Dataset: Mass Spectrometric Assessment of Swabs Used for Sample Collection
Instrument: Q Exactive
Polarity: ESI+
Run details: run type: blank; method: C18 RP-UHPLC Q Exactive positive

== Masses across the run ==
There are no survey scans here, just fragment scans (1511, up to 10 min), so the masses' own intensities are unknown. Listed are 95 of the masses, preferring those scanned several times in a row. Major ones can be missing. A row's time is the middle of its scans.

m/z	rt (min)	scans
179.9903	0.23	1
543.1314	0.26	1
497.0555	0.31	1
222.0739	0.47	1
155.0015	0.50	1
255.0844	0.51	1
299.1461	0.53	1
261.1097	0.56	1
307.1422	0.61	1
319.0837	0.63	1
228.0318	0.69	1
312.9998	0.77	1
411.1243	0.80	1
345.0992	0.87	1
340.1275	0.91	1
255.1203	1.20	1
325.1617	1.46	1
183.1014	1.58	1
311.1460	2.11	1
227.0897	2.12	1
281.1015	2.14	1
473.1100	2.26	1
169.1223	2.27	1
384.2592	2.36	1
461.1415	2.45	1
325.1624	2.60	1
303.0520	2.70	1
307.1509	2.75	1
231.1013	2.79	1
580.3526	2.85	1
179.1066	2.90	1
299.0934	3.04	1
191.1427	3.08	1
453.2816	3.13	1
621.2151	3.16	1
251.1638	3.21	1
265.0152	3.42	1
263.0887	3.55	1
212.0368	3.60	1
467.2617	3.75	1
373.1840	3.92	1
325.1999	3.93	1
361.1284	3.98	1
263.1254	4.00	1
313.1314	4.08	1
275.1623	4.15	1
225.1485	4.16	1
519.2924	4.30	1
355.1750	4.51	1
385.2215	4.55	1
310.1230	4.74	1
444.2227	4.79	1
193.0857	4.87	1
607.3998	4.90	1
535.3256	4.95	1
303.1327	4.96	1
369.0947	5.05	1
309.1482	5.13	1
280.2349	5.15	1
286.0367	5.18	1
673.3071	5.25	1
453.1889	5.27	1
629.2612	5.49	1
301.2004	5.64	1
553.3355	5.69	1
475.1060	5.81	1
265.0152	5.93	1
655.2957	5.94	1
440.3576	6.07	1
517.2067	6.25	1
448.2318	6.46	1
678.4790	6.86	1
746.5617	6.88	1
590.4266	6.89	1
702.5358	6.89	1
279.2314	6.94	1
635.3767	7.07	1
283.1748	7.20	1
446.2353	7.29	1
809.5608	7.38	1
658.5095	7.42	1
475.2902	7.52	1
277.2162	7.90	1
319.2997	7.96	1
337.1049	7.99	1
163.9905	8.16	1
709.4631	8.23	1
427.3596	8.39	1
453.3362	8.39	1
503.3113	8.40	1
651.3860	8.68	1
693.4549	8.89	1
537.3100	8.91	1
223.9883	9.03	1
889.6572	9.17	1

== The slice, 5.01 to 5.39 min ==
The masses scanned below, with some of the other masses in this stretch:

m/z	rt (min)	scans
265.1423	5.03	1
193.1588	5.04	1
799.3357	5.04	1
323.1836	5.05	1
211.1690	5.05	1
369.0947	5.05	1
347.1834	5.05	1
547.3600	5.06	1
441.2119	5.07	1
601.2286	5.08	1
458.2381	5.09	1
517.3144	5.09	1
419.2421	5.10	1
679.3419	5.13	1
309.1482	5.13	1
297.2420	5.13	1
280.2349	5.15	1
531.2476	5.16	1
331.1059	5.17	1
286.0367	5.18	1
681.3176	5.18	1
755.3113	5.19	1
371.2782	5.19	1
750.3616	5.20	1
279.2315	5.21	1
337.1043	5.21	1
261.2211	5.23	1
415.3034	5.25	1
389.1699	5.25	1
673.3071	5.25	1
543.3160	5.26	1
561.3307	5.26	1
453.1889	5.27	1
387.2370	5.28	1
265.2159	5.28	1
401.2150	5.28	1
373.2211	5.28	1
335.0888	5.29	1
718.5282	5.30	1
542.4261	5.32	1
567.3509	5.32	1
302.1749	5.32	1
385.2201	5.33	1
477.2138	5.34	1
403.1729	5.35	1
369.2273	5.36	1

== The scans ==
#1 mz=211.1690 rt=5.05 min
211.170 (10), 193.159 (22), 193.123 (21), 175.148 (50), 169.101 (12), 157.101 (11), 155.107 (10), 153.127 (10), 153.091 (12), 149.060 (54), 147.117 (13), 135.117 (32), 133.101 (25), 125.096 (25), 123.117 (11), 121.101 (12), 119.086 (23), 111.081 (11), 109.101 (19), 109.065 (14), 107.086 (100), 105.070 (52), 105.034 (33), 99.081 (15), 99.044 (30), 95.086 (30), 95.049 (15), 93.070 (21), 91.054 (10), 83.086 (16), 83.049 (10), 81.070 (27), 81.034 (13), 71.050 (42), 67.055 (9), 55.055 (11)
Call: Ion C13H23O2+, likely [M+H]+ of C13H22O2; structure open. Estimated probability 0.90.
Structure candidates for C13H22O2 [M+H]+, most likely first: CC(=O)CCC=C(C)CCC(=O)C(C)C (in silico) 9%; C=C1CCC(O)C(C)(C)C1CCC(C)=O 7%; 4-(4-hydroxy-2,6,6-trimethylcyclohexen-1-yl)butan-2-one, CC(=O)CCC1=C(C)CC(O)CC1(C)C 4%; something else 80%
Fragment ions: 211.170 precursor; 193.159 C13H21O+ (H2O lost); 175.148 C13H19+ (2 H2O lost); 155.107 C9H15O2+ (C4H8 lost); 153.127 C10H17O+ (C3H6O lost); 153.091 C9H13O2+ (C4H10 lost); 147.117 C11H15+; 135.117 C10H15+ (C3H8O2 lost); 133.101 C10H13+; 125.096 C8H13O+ (C5H10O lost); 123.117 C9H15+ (C4H8O2 lost); 121.101 C9H13+ (C4H10O2 lost); 111.081 C7H11O+; 109.101 C8H13+; 109.065 C7H9O+; 107.086 C8H11+; 105.070 C8H9+; 99.081 C6H11O+; 99.044 C5H7O2+; 95.086 C7H11+; 95.049 C6H7O+; 93.070 C7H9+; 91.054 C7H7+; 83.086 C6H11+; 83.049 C5H7O+; 81.070 C6H9+; 81.034 C5H5O+; 71.050 C4H7O+; 67.055 C5H7+; 55.055 C4H7+

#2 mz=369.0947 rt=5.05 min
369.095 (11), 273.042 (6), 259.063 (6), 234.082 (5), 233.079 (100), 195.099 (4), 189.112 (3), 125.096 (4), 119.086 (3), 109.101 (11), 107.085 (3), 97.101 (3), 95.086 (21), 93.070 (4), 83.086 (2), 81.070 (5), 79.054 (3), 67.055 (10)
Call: Best ion formula, uncertain: C18H18NaO7+. Estimated probability 0.66.
Fragment ions: 369.095 precursor; 233.079 C11H14NaO4+; 125.096 C8H13O+; 109.101 C8H13+; 95.086 C7H11+; 93.070 C7H9+; 81.070 C6H9+; 67.055 C5H7+

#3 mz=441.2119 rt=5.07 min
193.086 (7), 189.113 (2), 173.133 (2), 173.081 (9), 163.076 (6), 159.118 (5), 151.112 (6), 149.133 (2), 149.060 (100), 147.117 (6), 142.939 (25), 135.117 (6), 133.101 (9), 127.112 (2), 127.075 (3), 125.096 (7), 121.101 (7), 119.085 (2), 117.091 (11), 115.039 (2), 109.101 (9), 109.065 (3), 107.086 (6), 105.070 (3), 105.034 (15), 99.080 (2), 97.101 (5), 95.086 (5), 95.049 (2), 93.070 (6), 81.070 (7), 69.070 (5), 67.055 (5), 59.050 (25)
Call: Best ion formula, uncertain: C22H33O9+. Estimated probability 0.64.
Fragment ions: 193.086 C11H13O3+; 173.081 C8H13O4+; 163.076 C10H11O2+; 159.118 C12H15+; 151.112 C10H15O+; 149.060 C9H9O2+; 147.117 C11H15+; 135.117 C10H15+; 133.101 C10H13+; 125.096 C8H13O+; 121.101 C9H13+; 117.091 C6H13O2+; 109.101 C8H13+; 107.086 C8H11+; 105.034 C7H5O+; 97.101 C7H13+; 95.086 C7H11+; 93.070 C7H9+; 81.070 C6H9+; 69.070 C5H9+; 67.055 C5H7+; 59.050 C3H7O+

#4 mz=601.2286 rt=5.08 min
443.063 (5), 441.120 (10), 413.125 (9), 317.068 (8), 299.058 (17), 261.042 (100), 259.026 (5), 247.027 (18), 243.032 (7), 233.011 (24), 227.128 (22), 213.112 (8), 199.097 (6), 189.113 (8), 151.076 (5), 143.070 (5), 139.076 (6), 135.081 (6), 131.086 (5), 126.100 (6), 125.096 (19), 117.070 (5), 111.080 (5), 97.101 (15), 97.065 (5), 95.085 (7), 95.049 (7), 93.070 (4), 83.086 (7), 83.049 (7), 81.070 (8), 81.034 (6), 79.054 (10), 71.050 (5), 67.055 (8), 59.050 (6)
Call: Fragments with one fitting formula: 151.076 C9H11O2+, 135.081 C9H11O+, 125.096 C8H13O+, 117.070 C9H9+, 97.101 C7H13+, 95.085 C7H11+, 83.086 C6H11+, 83.049 C5H7O+, 81.070 C6H9+, 81.034 C5H5O+, 79.054 C6H7+, 67.055 C5H7+, 59.050 C3H7O+. No formula scored well. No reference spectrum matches.

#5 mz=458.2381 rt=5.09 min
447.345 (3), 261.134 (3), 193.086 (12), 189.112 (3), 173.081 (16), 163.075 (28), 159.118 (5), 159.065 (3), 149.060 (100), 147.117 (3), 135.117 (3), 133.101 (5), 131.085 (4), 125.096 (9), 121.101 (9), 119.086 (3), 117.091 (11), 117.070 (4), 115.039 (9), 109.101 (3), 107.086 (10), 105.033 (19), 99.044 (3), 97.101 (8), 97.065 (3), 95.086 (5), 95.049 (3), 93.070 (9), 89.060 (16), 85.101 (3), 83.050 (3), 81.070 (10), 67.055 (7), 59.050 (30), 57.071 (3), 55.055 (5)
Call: Ion C22H36NO9+, likely [M+NH4]+ of C22H32O9; structure open. Estimated probability 0.93. Likely class: Benzene and substituted derivatives.
Fragment ions: 193.086 C11H13O3+; 173.081 C8H13O4+; 163.075 C10H11O2+; 159.118 C12H15+; 149.060 C9H9O2+; 133.101 C10H13+; 125.096 C8H13O+; 121.101 C9H13+; 117.091 C6H13O2+; 117.070 C9H9+; 115.039 C5H7O3+; 107.086 C8H11+; 105.033 C7H5O+; 97.101 C7H13+; 95.086 C7H11+; 93.070 C7H9+; 89.060 C4H9O2+; 81.070 C6H9+; 67.055 C5H7+; 59.050 C3H7O+; 55.055 C4H7+

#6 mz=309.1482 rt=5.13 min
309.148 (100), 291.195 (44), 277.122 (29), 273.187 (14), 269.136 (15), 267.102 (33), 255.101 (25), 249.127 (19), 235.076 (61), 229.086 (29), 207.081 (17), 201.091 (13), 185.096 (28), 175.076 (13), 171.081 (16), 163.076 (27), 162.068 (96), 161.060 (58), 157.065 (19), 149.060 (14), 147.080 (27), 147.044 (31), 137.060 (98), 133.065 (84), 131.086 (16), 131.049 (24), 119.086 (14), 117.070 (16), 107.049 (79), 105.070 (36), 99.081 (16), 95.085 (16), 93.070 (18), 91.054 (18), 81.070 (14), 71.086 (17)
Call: Ion formula C20H21O3+; adduct and structure open. Estimated probability 0.98.
Fragment ions: 309.148 precursor; 277.122 C19H17O2+ (CH4O lost); 267.102 C17H15O3+ (C3H6 lost); 255.101 C16H15O3+ (C4H6 lost); 249.127 C18H17O+ (C2H4O2 lost); 235.076 C16H11O2+ (C4H10O lost); 229.086 C14H13O3+ (C6H8 lost); 207.081 C15H11O+; 201.091 C13H13O2+; 185.096 C13H13O+; 175.076 C11H11O2+; 171.081 C12H11O+; 163.076 C10H11O2+; 162.068 C10H10O2+•; 161.060 C10H9O2+; 157.065 C11H9O+; 149.060 C9H9O2+; 147.080 C10H11O+; 147.044 C9H7O2+; 137.060 C8H9O2+; 133.065 C9H9O+; 131.086 C10H11+; 131.049 C9H7O+; 119.086 C9H11+; 117.070 C9H9+; 107.049 C7H7O+; 105.070 C8H9+; 99.081 C6H11O+; 95.085 C7H11+; 93.070 C7H9+; 91.054 C7H7+; 81.070 C6H9+; 71.086 C5H11+

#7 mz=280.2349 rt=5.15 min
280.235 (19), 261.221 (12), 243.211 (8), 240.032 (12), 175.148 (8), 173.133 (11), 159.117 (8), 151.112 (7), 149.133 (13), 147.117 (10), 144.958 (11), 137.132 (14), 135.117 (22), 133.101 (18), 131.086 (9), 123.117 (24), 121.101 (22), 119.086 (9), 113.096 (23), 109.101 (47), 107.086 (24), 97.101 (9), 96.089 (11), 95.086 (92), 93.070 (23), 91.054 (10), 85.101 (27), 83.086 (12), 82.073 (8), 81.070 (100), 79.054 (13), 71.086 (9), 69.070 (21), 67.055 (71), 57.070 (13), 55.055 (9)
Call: Ion formula C18H31O2+; adduct and structure open. The selected precursor is its M+1 isotope peak. Estimated probability 0.94.

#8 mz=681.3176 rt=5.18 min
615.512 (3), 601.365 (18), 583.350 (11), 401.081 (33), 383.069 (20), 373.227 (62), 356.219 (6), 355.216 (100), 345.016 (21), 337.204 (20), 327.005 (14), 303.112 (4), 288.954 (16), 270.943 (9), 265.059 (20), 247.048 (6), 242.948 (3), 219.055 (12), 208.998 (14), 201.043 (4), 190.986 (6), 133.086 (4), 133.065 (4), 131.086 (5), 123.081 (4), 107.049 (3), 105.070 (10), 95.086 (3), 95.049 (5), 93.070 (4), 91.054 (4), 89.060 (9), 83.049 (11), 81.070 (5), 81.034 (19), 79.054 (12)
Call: Fragments with one fitting formula: 105.070 C8H9+, 89.060 C4H9O2+, 83.049 C5H7O+, 81.034 C5H5O+, 79.054 C6H7+. No formula scored well. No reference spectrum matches.

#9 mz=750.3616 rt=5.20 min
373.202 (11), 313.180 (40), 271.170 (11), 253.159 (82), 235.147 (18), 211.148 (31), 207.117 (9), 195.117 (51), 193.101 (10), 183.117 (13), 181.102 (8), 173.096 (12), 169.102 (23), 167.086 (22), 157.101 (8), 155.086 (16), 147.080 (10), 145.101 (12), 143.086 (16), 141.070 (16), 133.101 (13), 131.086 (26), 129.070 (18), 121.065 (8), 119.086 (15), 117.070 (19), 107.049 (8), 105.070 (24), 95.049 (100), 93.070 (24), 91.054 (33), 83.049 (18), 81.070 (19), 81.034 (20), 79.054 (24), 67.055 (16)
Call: Fragments with one fitting formula: 169.102 C13H13+, 157.101 C12H13+, 155.086 C12H11+, 145.101 C11H13+, 143.086 C11H11+, 141.070 C11H9+, 133.101 C10H13+, 131.086 C10H11+, 129.070 C10H9+, 121.065 C8H9O+, 119.086 C9H11+, 117.070 C9H9+, 105.070 C8H9+, 95.049 C6H7O+, 93.070 C7H9+, 91.054 C7H7+, 83.049 C5H7O+, 81.070 C6H9+, 81.034 C5H5O+, 79.054 C6H7+, 67.055 C5H7+. Possible markers: 91.054 (benzyl or tropylium). Ranked ion formulas (unconfirmed): C45H52NO9+, score 0.21. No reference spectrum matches.

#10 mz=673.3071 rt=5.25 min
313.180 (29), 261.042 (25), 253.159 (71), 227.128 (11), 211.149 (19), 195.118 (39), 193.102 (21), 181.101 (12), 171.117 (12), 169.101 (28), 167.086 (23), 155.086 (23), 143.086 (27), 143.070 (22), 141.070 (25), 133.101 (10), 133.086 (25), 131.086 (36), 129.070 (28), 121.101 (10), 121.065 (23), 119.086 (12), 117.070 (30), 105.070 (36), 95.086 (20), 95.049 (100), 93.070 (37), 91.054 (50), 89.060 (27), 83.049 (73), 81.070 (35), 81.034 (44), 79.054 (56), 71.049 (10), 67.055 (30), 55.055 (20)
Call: Best ion formula, uncertain: C32H49O15+. This ion alone may not settle the call. Estimated probability 0.80.
Fragment ions: 313.180 C20H25O3+; 253.159 C18H21O+; 227.128 C12H19O4+; 211.149 C16H19+; 195.118 C15H15+; 193.102 C15H13+; 181.101 C14H13+; 171.117 C13H15+; 169.101 C13H13+; 167.086 C13H11+; 155.086 C12H11+; 143.086 C11H11+; 143.070 C7H11O3+; 141.070 C11H9+; 133.101 C10H13+; 133.086 C6H13O3+; 131.086 C10H11+; 129.070 C10H9+; 121.101 C9H13+; 121.065 C8H9O+; 119.086 C9H11+; 117.070 C9H9+; 105.070 C8H9+; 95.086 C7H11+; 95.049 C6H7O+; 93.070 C7H9+; 91.054 C7H7+; 89.060 C4H9O2+; 83.049 C5H7O+; 81.070 C6H9+; 81.034 C5H5O+; 79.054 C6H7+; 71.049 C4H7O+; 67.055 C5H7+; 55.055 C4H7+

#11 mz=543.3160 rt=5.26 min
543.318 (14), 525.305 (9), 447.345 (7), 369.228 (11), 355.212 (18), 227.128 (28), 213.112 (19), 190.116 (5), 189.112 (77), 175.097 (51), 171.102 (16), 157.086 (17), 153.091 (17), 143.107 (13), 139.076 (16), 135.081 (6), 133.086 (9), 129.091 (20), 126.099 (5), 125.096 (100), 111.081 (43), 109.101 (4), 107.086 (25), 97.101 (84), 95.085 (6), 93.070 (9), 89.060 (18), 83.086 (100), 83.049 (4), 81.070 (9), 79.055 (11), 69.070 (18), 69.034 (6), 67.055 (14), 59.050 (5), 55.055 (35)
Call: Ion formula C28H47O10+; adduct and structure open. This ion alone may not settle the call. Estimated probability 0.94.
Fragment ions: 543.318 precursor; 525.305 C28H45O9+ (H2O lost); 369.228 C20H33O6+; 355.212 C19H31O6+; 227.128 C12H19O4+; 213.112 C11H17O4+; 189.112 C9H17O4+; 175.097 C8H15O4+; 171.102 C9H15O3+; 157.086 C8H13O3+; 153.091 C9H13O2+; 143.107 C8H15O2+; 139.076 C8H11O2+; 135.081 C9H11O+; 133.086 C6H13O3+; 129.091 C7H13O2+; 125.096 C8H13O+; 111.081 C7H11O+; 109.101 C8H13+; 107.086 C8H11+; 97.101 C7H13+; 95.085 C7H11+; 93.070 C7H9+; 89.060 C4H9O2+; 83.086 C6H11+; 81.070 C6H9+; 79.055 C6H7+; 69.070 C5H9+; 69.034 C4H5O+; 67.055 C5H7+; 59.050 C3H7O+; 55.055 C4H7+

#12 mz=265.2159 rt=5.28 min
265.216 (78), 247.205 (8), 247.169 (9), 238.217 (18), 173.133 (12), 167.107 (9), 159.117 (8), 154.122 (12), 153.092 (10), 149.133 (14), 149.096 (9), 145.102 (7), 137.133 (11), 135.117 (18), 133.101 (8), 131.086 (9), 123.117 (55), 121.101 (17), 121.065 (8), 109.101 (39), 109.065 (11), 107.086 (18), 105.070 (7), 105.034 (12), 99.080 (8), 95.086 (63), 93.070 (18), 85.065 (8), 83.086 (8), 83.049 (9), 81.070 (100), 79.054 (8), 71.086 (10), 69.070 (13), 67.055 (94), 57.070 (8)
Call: Ion formula C17H29O2+; adduct and structure open. Estimated probability 1.00.
Fragment ions: 265.216 precursor; 247.205 C17H27O+ (H2O lost); 167.107 C10H15O2+ (C7H14 lost); 153.092 C9H13O2+; 149.133 C11H17+; 149.096 C10H13O+; 145.102 C11H13+; 137.133 C10H17+; 135.117 C10H15+; 133.101 C10H13+; 131.086 C10H11+; 123.117 C9H15+; 121.101 C9H13+; 121.065 C8H9O+; 109.101 C8H13+; 109.065 C7H9O+; 107.086 C8H11+; 105.070 C8H9+; 105.034 C7H5O+; 99.080 C6H11O+; 95.086 C7H11+; 93.070 C7H9+; 85.065 C5H9O+; 83.086 C6H11+; 83.049 C5H7O+; 81.070 C6H9+; 79.054 C6H7+; 71.086 C5H11+; 69.070 C5H9+; 67.055 C5H7+; 57.070 C4H9+

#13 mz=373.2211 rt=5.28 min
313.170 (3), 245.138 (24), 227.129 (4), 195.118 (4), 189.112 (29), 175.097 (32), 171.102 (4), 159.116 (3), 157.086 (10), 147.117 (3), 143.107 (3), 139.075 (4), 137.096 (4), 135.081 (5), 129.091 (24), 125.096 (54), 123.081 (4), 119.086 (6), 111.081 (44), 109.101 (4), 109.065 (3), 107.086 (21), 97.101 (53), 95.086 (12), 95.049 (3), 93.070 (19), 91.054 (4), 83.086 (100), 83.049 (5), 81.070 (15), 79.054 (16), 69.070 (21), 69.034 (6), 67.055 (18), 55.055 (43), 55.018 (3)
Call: Best ion formula, uncertain: C19H33O7+. Estimated probability 0.88.
Fragment ions: 245.138 C12H21O5+; 227.129 C12H19O4+; 189.112 C9H17O4+; 175.097 C8H15O4+; 157.086 C8H13O3+; 139.075 C8H11O2+; 135.081 C9H11O+; 129.091 C7H13O2+; 125.096 C8H13O+; 119.086 C9H11+; 111.081 C7H11O+; 109.101 C8H13+; 107.086 C8H11+; 97.101 C7H13+; 95.086 C7H11+; 93.070 C7H9+; 83.086 C6H11+; 83.049 C5H7O+; 81.070 C6H9+; 79.054 C6H7+; 69.070 C5H9+; 69.034 C4H5O+; 67.055 C5H7+; 55.055 C4H7+

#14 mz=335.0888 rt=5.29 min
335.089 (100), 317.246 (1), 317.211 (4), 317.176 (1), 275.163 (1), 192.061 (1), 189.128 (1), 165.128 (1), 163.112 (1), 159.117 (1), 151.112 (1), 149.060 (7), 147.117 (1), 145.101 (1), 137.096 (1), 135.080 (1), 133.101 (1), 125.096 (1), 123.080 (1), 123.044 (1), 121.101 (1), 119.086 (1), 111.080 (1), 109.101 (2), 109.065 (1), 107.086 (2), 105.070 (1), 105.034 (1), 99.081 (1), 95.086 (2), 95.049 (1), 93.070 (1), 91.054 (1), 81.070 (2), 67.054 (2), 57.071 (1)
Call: Best ion formula, uncertain: C15H20KO6+. This ion alone may not settle the call. Estimated probability 0.60.
Fragment ions: 335.089 precursor; 189.128 C13H17O+; 165.128 C11H17O+; 163.112 C11H15O+; 159.117 C12H15+; 151.112 C10H15O+; 149.060 C9H9O2+; 147.117 C11H15+; 145.101 C11H13+; 137.096 C9H13O+; 135.080 C9H11O+; 133.101 C10H13+; 125.096 C8H13O+; 123.080 C8H11O+; 123.044 C7H7O2+; 121.101 C9H13+; 119.086 C9H11+; 111.080 C7H11O+; 109.101 C8H13+; 109.065 C7H9O+; 107.086 C8H11+; 105.070 C8H9+; 105.034 C7H5O+; 99.081 C6H11O+; 95.086 C7H11+; 95.049 C6H7O+; 93.070 C7H9+; 91.054 C7H7+; 81.070 C6H9+; 67.054 C5H7+; 57.071 C4H9+

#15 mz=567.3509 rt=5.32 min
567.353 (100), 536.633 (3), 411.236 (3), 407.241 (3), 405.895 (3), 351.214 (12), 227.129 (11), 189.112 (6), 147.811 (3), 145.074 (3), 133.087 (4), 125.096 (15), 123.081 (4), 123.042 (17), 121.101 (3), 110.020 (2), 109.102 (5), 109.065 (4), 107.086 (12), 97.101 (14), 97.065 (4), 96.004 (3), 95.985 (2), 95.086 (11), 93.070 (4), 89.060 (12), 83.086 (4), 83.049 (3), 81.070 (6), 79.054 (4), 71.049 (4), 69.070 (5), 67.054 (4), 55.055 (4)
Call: Fragments with one fitting formula: 133.087 C6H13O3+, 125.096 C8H13O+, 123.081 C8H11O+, 121.101 C9H13+, 109.102 C8H13+, 109.065 C7H9O+, 107.086 C8H11+, 97.101 C7H13+, 97.065 C6H9O+, 95.086 C7H11+, 93.070 C7H9+, 89.060 C4H9O2+, 83.086 C6H11+, 83.049 C5H7O+, 81.070 C6H9+, 79.054 C6H7+, 71.049 C4H7O+, 69.070 C5H9+, 67.054 C5H7+, 55.055 C4H7+. Possible markers: 133.087 (polyethylene glycol unit), 89.060 (polyethylene glycol unit). Ranked ion formulas (unconfirmed): C29H52NaO9+, score 0.16. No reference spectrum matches.

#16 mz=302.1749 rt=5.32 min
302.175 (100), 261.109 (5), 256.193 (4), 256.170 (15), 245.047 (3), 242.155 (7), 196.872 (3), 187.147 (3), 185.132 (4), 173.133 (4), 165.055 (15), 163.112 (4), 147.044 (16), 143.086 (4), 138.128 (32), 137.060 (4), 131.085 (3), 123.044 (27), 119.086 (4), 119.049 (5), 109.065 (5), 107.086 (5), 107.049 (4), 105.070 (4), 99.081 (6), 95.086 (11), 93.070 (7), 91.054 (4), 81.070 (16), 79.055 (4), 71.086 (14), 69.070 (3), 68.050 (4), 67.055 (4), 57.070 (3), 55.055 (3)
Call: Ion formula C18H24NO3+; adduct and structure open. Estimated probability 0.95.
Fragment ions: 302.175 precursor; 256.170 C17H22NO+ (CH2O2 lost); 242.155 C16H20NO+ (C2H4O2 lost); 185.132 C14H17+; 173.133 C13H17+; 165.055 C9H9O3+; 163.112 C11H15O+; 147.044 C9H7O2+; 143.086 C11H11+; 138.128 C9H16N+; 137.060 C8H9O2+; 131.085 C10H11+; 123.044 C7H7O2+; 119.086 C9H11+; 119.049 C8H7O+; 109.065 C7H9O+; 107.086 C8H11+; 107.049 C7H7O+; 105.070 C8H9+; 99.081 C6H11O+; 95.086 C7H11+; 93.070 C7H9+; 91.054 C7H7+; 81.070 C6H9+; 79.055 C6H7+; 71.086 C5H11+; 69.070 C5H9+; 68.050 C4H6N+; 67.055 C5H7+; 57.070 C4H9+; 55.055 C4H7+

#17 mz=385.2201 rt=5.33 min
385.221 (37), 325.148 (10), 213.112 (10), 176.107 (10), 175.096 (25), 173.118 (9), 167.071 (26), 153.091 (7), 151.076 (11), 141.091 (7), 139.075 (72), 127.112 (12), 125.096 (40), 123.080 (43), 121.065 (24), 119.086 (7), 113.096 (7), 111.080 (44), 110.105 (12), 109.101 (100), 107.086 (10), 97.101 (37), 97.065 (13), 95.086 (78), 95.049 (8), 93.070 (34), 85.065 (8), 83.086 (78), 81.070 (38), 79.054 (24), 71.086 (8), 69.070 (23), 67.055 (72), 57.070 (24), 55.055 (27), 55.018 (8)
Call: Best ion formula, uncertain: C20H33O7+. This scan alone may not settle the call. Estimated probability 0.74.
Fragment ions: 385.221 precursor; 213.112 C11H17O4+; 175.096 C8H15O4+; 173.118 C9H17O3+; 167.071 C9H11O3+; 153.091 C9H13O2+; 151.076 C9H11O2+; 141.091 C8H13O2+; 139.075 C8H11O2+; 127.112 C8H15O+; 125.096 C8H13O+; 123.080 C8H11O+; 121.065 C8H9O+; 119.086 C9H11+; 113.096 C7H13O+; 111.080 C7H11O+; 109.101 C8H13+; 107.086 C8H11+; 97.101 C7H13+; 97.065 C6H9O+; 95.086 C7H11+; 95.049 C6H7O+; 93.070 C7H9+; 85.065 C5H9O+; 83.086 C6H11+; 81.070 C6H9+; 79.054 C6H7+; 71.086 C5H11+; 69.070 C5H9+; 67.055 C5H7+; 57.070 C4H9+; 55.055 C4H7+; 55.018 C3H3O+

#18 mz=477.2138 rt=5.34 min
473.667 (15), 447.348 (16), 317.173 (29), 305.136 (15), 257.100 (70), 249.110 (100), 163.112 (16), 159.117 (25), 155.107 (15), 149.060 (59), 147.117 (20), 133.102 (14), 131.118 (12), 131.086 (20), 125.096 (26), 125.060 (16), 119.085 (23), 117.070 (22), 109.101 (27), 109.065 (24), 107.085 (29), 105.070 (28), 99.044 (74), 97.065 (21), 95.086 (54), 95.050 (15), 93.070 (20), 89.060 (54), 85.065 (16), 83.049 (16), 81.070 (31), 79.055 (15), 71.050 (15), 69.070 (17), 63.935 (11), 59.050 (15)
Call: Fragments with one fitting formula: 163.112 C11H15O+, 159.117 C12H15+, 147.117 C11H15+, 133.102 C10H13+, 131.118 C6H15N2O+, 131.086 C10H11+, 125.096 C8H13O+, 125.060 C7H9O2+, 119.085 C9H11+, 117.070 C9H9+, 109.101 C8H13+, 109.065 C7H9O+, 107.085 C8H11+, 105.070 C8H9+, 99.044 C5H7O2+, 97.065 C6H9O+, 95.086 C7H11+, 95.050 C6H7O+, 93.070 C7H9+, 89.060 C4H9O2+, 85.065 C5H9O+, 83.049 C5H7O+, 81.070 C6H9+, 79.055 C6H7+, 71.050 C4H7O+, 69.070 C5H9+, 59.050 C3H7O+. Possible markers: 89.060 (polyethylene glycol unit). No formula scored well. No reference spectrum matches.

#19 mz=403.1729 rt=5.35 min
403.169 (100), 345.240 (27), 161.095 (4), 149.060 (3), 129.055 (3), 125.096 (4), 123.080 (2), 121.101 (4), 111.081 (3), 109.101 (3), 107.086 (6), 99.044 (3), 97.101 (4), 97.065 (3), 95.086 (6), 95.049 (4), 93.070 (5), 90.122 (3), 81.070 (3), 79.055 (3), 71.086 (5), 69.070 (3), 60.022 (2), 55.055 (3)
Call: Fragments with one fitting formula: 125.096 C8H13O+, 123.080 C8H11O+, 121.101 C9H13+, 111.081 C7H11O+, 109.101 C8H13+, 107.086 C8H11+, 99.044 C5H7O2+, 97.101 C7H13+, 95.086 C7H11+, 95.049 C6H7O+, 93.070 C7H9+, 81.070 C6H9+, 79.055 C6H7+, 71.086 C5H11+, 69.070 C5H9+, 55.055 C4H7+. No formula scored well. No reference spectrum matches.

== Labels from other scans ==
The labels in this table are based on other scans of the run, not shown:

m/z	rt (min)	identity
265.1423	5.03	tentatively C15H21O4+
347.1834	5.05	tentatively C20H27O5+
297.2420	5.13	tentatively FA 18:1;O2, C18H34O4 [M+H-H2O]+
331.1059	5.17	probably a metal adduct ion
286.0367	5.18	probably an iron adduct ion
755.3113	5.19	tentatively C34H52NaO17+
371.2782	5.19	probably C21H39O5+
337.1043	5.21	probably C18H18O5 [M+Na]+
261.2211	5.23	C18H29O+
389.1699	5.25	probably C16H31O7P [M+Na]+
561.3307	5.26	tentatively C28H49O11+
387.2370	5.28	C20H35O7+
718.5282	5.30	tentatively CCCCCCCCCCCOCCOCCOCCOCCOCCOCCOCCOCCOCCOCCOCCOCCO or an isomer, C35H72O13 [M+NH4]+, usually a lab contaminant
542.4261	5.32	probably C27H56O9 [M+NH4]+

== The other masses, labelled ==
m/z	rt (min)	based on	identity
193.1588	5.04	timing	probably [M+H-H2O]+ of the molecule that gives 211.1690 (C13H22O2)
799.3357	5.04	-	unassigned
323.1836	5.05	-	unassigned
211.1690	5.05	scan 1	probably C13H22O2 [M+H]+
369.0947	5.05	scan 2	tentatively C18H18NaO7+
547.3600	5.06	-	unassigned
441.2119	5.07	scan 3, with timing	probably [M+H]+ of the molecule that gives 458.2381 (C22H32O9)
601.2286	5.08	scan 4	unassigned
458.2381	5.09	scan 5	probably C22H32O9 [M+NH4]+
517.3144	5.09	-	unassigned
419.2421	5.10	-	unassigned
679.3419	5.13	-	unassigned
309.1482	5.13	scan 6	C20H21O3+
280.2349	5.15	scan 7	perhaps an isotope peak of C18H31O2+
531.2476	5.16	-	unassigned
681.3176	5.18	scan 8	unassigned
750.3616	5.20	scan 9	unassigned
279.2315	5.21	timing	probably [M+H-2H2O]+ of the molecule that gives 297.2420 (tentatively FA 18:1;O2)
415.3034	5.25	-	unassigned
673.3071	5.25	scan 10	tentatively C32H49O15+
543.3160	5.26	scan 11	probably C28H47O10+
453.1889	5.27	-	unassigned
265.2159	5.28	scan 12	C17H29O2+
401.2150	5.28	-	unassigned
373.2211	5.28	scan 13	tentatively C19H33O7+
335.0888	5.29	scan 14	tentatively C15H20KO6+
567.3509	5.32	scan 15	unassigned
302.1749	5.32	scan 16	C18H24NO3+
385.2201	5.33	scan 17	tentatively C20H33O7+
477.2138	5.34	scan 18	unassigned
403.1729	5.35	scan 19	unassigned
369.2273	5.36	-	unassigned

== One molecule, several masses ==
- At 5.05 min, 2 masses probably come from one molecule, C13H22O2: 211.1690 [M+H]+ and 193.1588 [M+H-H2O]+.
- At 5.09 min, 2 masses probably come from one molecule, C22H32O9: 458.2381 [M+NH4]+ and 441.2119 [M+H]+.
- At 5.13 min, 2 masses probably come from one molecule, tentatively FA 18:1;O2 (C18H34O4): 297.2420 [M+H-H2O]+ and 279.2315 [M+H-2H2O]+.